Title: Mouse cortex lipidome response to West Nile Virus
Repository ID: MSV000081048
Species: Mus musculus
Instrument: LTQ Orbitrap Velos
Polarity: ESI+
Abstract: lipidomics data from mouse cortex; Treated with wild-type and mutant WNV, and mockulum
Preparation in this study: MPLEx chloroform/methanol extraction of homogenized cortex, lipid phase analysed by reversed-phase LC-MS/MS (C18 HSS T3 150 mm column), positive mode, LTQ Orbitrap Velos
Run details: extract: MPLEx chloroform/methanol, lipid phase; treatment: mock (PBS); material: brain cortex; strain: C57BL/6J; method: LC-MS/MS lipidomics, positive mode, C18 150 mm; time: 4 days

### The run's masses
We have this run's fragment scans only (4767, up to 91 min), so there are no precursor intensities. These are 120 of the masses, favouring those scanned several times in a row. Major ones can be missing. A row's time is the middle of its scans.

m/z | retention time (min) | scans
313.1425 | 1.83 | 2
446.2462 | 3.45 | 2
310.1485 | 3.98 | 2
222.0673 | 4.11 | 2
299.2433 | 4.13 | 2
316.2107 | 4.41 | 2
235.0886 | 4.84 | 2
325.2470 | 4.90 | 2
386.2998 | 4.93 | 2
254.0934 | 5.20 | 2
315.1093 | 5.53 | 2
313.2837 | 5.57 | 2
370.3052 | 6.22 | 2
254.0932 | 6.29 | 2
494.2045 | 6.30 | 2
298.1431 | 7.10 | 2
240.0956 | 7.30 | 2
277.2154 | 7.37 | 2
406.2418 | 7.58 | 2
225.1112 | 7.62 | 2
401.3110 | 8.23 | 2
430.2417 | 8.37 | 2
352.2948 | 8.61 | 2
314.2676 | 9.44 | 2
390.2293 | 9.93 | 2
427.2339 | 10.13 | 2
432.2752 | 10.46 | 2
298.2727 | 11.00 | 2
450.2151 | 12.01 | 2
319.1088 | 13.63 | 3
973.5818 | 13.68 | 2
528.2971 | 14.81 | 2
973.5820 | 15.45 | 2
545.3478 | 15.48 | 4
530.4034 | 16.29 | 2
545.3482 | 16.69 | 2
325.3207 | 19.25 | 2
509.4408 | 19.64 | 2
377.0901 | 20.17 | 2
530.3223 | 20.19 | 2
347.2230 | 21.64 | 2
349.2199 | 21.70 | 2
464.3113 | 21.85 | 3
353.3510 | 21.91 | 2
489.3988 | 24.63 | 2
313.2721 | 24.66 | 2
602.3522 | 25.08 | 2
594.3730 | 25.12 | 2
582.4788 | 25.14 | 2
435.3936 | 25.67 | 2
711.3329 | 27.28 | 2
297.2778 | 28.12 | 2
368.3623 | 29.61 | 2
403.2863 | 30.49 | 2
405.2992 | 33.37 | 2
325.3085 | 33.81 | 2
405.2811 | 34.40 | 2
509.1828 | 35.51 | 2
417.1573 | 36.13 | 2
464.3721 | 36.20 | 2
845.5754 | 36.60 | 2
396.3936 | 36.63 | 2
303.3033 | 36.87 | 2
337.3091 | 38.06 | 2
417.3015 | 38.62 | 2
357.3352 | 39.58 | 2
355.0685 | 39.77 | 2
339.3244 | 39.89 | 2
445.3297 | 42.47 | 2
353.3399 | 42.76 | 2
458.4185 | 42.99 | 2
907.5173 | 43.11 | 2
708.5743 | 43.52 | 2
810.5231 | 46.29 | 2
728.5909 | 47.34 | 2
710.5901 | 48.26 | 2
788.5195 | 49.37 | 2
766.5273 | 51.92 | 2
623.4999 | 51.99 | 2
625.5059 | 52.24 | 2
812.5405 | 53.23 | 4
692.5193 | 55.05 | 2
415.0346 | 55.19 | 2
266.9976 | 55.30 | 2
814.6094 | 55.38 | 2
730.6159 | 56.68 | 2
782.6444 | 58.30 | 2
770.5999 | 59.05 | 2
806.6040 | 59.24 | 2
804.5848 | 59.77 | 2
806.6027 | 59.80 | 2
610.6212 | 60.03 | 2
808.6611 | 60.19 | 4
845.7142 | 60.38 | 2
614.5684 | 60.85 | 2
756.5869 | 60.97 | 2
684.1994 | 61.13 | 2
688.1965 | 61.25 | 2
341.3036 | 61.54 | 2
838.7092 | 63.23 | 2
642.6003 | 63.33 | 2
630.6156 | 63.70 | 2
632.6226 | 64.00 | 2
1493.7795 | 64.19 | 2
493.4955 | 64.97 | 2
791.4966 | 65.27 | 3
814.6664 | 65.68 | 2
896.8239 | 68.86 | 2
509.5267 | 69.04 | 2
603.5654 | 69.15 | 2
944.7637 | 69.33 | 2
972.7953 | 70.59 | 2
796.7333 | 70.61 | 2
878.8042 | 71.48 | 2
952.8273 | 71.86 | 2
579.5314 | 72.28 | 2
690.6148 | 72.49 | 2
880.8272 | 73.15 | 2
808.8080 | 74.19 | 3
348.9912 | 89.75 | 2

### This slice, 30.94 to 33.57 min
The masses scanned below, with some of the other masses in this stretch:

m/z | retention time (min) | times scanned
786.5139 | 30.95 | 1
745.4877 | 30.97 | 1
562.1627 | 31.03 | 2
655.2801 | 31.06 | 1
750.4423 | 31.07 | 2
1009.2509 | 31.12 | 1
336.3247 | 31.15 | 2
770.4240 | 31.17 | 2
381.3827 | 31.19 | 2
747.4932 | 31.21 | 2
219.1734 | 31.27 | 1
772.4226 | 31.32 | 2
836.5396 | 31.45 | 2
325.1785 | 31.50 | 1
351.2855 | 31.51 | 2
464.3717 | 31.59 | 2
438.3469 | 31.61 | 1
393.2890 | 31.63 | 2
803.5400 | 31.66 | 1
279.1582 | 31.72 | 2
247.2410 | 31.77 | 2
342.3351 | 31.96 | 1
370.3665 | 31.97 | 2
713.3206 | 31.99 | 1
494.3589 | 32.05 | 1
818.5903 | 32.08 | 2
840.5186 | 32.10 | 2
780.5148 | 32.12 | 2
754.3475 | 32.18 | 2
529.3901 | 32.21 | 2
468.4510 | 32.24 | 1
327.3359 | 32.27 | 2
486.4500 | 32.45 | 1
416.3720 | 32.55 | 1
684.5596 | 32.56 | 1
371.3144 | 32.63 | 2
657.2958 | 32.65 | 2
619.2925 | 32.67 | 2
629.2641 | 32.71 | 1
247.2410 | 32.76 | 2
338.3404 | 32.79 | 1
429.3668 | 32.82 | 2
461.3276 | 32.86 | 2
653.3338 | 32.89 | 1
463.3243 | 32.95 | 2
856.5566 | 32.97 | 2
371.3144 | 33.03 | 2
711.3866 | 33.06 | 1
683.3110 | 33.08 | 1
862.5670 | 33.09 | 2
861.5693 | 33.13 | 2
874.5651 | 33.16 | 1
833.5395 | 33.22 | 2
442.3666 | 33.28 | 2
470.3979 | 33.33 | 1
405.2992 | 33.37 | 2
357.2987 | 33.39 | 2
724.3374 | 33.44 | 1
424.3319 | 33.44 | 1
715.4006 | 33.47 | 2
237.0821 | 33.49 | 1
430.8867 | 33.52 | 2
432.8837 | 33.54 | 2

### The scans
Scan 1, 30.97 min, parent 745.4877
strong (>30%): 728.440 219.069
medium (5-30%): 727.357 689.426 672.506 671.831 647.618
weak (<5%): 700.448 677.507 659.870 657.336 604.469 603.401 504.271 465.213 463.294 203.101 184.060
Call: Tentative composition C44H65N4O6+. Another ion of the same compound would help confirm this.

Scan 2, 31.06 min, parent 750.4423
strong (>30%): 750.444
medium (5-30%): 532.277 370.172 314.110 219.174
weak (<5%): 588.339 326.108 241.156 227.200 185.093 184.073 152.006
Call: Assigned ions: 370.172 C18H25N3NaO4+, 314.110 C14H17N3NaO4+, 241.156 C15H22NaO+, 219.174 C15H23O+, 185.093 C11H14NaO+, 152.006 C3H3N3NaO3+. C44H61N3NaO6+; most likely C44H61N3O6 as [M+Na]+. No structure assigned.
Ranked candidates for C44H61N3O6 [M+Na]+:
- CC(C)(C)c1cc(Cn2c(=O)n(Cc3cc(C(C)(C)C)c(O)c(C(C)(C)C)c3)c(=O)n(Cc3cc(C(C)(C)C)c(O)c(C(C)(C)C)c3)c2=O)ccc1O (0.24)
- CCCCc1cc(O)ccc1Cn1c(=O)n(Cc2cc(CCCC)c(O)c(CCCC)c2)c(=O)n(Cc2cc(CCCC)c(O)c(CCCC)c2)c1=O (0.03)
- other (0.73)

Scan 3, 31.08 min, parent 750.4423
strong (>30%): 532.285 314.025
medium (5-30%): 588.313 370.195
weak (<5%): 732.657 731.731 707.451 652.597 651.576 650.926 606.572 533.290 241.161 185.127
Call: Tentative composition C44H61N3NaO6+. A better scan would help confirm this.

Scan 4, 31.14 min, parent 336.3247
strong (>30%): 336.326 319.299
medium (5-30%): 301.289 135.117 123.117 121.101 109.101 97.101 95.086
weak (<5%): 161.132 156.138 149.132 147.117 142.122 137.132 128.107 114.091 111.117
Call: Composition C22H42NO+; not identified further.

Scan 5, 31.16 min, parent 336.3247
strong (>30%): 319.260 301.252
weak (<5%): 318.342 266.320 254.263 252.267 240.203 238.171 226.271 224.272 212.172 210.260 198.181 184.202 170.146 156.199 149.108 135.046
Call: Composition C22H42NO+; not identified further. A better scan would help confirm this. Some main peaks are unassigned, so the spectrum may be mixed.

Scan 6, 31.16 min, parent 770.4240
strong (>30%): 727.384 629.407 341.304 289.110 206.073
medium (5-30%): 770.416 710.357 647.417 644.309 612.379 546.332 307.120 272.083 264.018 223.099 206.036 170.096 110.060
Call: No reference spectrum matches. No confident formula. Mass differences fit C2H8NO4P to 629.407. By mass alone: 170.096 C12H12N+, 110.060 C6H8NO+.

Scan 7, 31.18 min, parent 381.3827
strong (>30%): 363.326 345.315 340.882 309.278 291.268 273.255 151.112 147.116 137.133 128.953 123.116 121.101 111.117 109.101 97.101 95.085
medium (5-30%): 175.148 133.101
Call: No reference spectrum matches. No confident formula. By mass alone: 151.112 C10H15O+, 111.117 C8H15+, 109.101 C8H13+, 97.101 C7H13+, 95.085 C7H11+.

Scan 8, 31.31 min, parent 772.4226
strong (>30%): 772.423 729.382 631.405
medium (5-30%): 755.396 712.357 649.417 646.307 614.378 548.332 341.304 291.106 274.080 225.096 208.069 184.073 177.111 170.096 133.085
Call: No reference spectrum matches. No confident formula. Mass differences fit C2H8NO4P to 631.405. By mass alone: 170.096 C12H12N+.

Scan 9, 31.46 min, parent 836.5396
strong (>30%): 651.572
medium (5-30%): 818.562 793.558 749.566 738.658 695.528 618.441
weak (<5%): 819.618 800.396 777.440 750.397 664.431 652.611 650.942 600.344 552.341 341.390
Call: Composition C46H79NO10P+; not identified further. Class: Glycerophospholipids. A better scan would help confirm this.

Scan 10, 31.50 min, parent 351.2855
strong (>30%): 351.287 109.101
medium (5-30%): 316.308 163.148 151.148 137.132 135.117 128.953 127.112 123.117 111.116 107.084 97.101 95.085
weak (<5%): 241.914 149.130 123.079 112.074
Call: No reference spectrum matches. No confident formula. By mass alone: 151.148 C11H19+, 137.132 C10H17+, 123.117 C9H15+, 109.101 C8H13+, 95.085 C7H11+.

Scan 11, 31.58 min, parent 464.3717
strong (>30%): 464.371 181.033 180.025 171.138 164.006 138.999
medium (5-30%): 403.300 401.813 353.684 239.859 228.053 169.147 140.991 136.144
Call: Tentative composition C28H50NO4+. A better scan would help confirm this. Some main peaks are unassigned, so the spectrum may be mixed.

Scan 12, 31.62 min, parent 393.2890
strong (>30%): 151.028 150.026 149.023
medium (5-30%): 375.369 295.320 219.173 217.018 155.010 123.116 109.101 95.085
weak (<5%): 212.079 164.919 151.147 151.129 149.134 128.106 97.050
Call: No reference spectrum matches. No confident formula. By mass alone: 123.116 C9H15+, 109.101 C8H13+, 95.085 C7H11+.

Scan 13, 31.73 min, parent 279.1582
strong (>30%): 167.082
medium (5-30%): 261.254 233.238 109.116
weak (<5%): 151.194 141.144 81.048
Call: Composition C16H23O4+; not identified further. A better scan would help confirm this. Some main peaks are unassigned, so the spectrum may be mixed.

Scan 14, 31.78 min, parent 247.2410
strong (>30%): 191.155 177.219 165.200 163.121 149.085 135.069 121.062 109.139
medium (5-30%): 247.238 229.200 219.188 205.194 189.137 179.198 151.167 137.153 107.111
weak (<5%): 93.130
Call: Composition C18H31+; not identified further. A better scan would help confirm this. Some main peaks are unassigned, so the spectrum may be mixed.

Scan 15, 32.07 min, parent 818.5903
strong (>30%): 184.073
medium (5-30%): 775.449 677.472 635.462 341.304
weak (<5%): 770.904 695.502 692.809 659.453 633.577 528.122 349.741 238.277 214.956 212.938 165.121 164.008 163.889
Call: A weak lead: PS 38:1, C44H84NO10P, [M+H]+. This spectrum alone may not be enough to confirm it.

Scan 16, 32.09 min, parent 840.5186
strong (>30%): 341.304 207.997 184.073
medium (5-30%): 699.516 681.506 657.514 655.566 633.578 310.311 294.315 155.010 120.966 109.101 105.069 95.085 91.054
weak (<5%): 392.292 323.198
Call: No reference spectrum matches. No confident formula. By mass alone: 109.101 C8H13+, 105.069 C8H9+, 95.085 C7H11+, 91.054 C7H7+.

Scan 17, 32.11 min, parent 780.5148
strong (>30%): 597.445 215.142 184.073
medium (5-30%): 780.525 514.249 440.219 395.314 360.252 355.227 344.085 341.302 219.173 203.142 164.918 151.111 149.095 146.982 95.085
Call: Tentative composition C43H75NO9P+.

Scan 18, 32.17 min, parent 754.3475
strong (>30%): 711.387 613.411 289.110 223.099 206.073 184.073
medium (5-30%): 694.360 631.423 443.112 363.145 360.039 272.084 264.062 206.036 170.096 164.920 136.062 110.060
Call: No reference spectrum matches. No confident formula. By mass alone: 170.096 C12H12N+, 136.062 C5H6N5+, 110.060 C6H8NO+.

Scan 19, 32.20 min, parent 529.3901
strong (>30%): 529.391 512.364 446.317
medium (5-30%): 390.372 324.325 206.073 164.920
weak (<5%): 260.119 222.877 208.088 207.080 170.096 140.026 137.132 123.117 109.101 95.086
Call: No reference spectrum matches. Ranked ion formulas (unconfirmed): C33H54ClN2O+, score 0.38. Mass differences fit NH3 to 512.364. By mass alone: 170.096 C12H12N+, 123.117 C9H15+.

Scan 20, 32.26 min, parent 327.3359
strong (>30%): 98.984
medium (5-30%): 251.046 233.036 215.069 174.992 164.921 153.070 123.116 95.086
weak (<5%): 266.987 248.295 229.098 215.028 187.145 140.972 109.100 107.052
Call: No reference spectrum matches. No confident formula. By mass alone: 123.116 C9H15+, 95.086 C7H11+.

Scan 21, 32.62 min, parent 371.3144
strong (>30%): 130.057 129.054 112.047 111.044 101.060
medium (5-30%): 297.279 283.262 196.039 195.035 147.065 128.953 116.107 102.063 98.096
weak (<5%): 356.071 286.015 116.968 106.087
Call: Tentatively Di(2-ethylhexyl) adipate, CCCCC(CC)COC(=O)CCCCC(=O)OCC(CC)CCCC (C22H42O4, [M+H]+). Class: Fatty Acyls.
Ranked candidates for C22H42O4 [M+H]+:
- Di(2-ethylhexyl) adipate, CCCCC(CC)COC(=O)CCCCC(=O)OCC(CC)CCCC (0.70)
- Dioctyl adipate, CCCCCCCCOC(=O)CCCCC(=O)OCCCCCCCC (0.08)
- other (0.22)

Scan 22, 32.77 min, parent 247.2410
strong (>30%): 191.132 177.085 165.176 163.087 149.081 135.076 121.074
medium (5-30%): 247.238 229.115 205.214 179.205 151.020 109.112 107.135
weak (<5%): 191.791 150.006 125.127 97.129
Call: Composition C18H31+; not identified further. A better scan would help confirm this. Some main peaks are unassigned, so the spectrum may be mixed.

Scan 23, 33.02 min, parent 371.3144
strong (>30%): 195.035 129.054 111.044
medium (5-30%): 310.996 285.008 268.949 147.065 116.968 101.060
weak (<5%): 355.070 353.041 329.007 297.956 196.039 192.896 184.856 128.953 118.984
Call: Composition C22H43O4+; not identified further. Class: Fatty Acyls.

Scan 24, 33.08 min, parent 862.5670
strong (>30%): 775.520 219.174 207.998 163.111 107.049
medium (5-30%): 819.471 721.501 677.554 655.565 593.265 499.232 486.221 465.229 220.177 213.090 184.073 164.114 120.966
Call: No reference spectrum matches. No confident formula. By mass alone: 163.111 C11H15O+, 107.049 C7H7O+.

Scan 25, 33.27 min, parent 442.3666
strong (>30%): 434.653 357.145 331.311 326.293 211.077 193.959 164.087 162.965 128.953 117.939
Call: Tentative composition C29H48NO2+. A better scan would help confirm this. Some main peaks are unassigned, so the spectrum may be mixed.

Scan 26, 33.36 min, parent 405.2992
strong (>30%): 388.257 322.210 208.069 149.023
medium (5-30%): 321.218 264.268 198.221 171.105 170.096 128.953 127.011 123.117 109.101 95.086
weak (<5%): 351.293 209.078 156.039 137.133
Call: Tentative composition C25H41O4+. A better scan would help confirm this.

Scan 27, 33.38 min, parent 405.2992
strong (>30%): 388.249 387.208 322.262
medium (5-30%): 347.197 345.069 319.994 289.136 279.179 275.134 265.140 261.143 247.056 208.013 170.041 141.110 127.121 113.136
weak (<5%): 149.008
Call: Tentative composition C25H41O4+. A better scan would help confirm this. Some main peaks are unassigned, so the spectrum may be mixed.

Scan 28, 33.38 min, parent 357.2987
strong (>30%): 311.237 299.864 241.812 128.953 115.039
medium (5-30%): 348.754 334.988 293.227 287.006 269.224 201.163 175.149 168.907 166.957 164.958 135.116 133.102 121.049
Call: Fragments: 135.116 C10H15+, 133.102 C10H13+, 121.049 C4H9O4+, 115.039 C5H7O3+. C21H41O4+; most likely C21H40O4 as [M+H]+. No structure assigned.

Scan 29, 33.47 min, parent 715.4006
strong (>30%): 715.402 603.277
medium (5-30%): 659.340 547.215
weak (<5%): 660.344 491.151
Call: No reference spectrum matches. Ranked ion formulas (unconfirmed): C38H60NaO11+, score 0.38. Mass differences fit C4H8 to 659.340.

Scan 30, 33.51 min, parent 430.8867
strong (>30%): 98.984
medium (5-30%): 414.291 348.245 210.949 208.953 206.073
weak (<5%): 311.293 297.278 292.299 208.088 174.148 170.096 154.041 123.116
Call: Likely inorganic or metal-containing ion. A better scan would help confirm this.

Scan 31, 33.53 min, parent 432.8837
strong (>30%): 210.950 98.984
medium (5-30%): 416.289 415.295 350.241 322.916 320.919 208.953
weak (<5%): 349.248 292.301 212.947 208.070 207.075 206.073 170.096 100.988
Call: Likely inorganic or metal-containing ion.

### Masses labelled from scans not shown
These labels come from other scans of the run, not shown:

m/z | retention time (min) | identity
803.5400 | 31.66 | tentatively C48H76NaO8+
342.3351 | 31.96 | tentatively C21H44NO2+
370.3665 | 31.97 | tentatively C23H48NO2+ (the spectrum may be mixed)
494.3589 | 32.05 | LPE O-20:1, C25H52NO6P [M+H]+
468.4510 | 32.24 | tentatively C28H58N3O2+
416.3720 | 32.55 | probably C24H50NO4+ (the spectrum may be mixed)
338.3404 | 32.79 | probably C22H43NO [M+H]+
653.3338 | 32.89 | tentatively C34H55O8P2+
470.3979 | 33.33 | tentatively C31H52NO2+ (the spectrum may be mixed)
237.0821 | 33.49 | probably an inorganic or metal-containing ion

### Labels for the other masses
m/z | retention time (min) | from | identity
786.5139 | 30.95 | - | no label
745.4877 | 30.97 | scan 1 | tentatively C44H65N4O6+
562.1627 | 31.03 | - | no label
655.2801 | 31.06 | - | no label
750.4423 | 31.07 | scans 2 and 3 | probably C44H61N3O6 [M+Na]+
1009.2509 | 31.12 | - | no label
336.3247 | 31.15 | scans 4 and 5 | C22H42NO+
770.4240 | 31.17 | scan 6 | no label
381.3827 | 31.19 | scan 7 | no label
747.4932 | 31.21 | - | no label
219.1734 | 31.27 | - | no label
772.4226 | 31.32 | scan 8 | no label
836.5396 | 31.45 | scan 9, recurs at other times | probably C46H79NO10P+ (perhaps background, or a peak's tail)
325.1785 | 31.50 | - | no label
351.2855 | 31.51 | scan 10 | no label
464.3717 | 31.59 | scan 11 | tentatively C28H50NO4+ (the spectrum may be mixed)
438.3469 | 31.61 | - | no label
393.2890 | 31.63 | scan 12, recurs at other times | no label (perhaps background, or a peak's tail)
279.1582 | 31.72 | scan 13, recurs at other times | probably C16H23O4+ (the spectrum may be mixed) (perhaps background, or a peak's tail)
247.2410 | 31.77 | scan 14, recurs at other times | probably C18H31+ (the spectrum may be mixed) (perhaps background, or a peak's tail)
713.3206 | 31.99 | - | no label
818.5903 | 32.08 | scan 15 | tentatively PS 38:1, C44H84NO10P [M+H]+
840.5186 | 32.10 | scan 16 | no label
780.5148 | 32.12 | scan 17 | tentatively C43H75NO9P+
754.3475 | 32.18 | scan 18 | no label
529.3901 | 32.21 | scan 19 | no label
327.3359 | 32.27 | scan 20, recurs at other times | no label (perhaps background, or a peak's tail)
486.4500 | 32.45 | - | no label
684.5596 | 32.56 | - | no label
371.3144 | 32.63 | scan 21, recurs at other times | tentatively Di(2-ethylhexyl) adipate, C22H42O4 [M+H]+, usually a lab contaminant (perhaps background, or a peak's tail)
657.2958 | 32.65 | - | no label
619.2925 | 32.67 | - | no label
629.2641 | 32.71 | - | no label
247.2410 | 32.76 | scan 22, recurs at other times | probably C18H31+ (the spectrum may be mixed) (perhaps background, or a peak's tail)
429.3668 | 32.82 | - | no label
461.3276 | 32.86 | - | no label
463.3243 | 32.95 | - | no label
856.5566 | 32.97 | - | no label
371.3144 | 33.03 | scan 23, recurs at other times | C22H43O4+ (perhaps background, or a peak's tail)
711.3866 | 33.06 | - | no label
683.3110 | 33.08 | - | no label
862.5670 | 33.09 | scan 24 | no label
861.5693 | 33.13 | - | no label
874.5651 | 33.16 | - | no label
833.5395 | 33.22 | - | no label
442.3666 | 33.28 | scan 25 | tentatively C29H48NO2+ (the spectrum may be mixed)
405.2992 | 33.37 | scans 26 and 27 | tentatively C25H41O4+
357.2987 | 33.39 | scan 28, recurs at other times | probably C21H40O4 [M+H]+ (perhaps background, or a peak's tail)
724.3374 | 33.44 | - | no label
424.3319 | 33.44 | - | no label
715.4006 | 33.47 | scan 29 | no label
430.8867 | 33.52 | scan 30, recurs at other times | probably an inorganic or metal-containing ion (perhaps background, or a peak's tail)
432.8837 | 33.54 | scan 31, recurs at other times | probably an inorganic or metal-containing ion (perhaps background, or a peak's tail)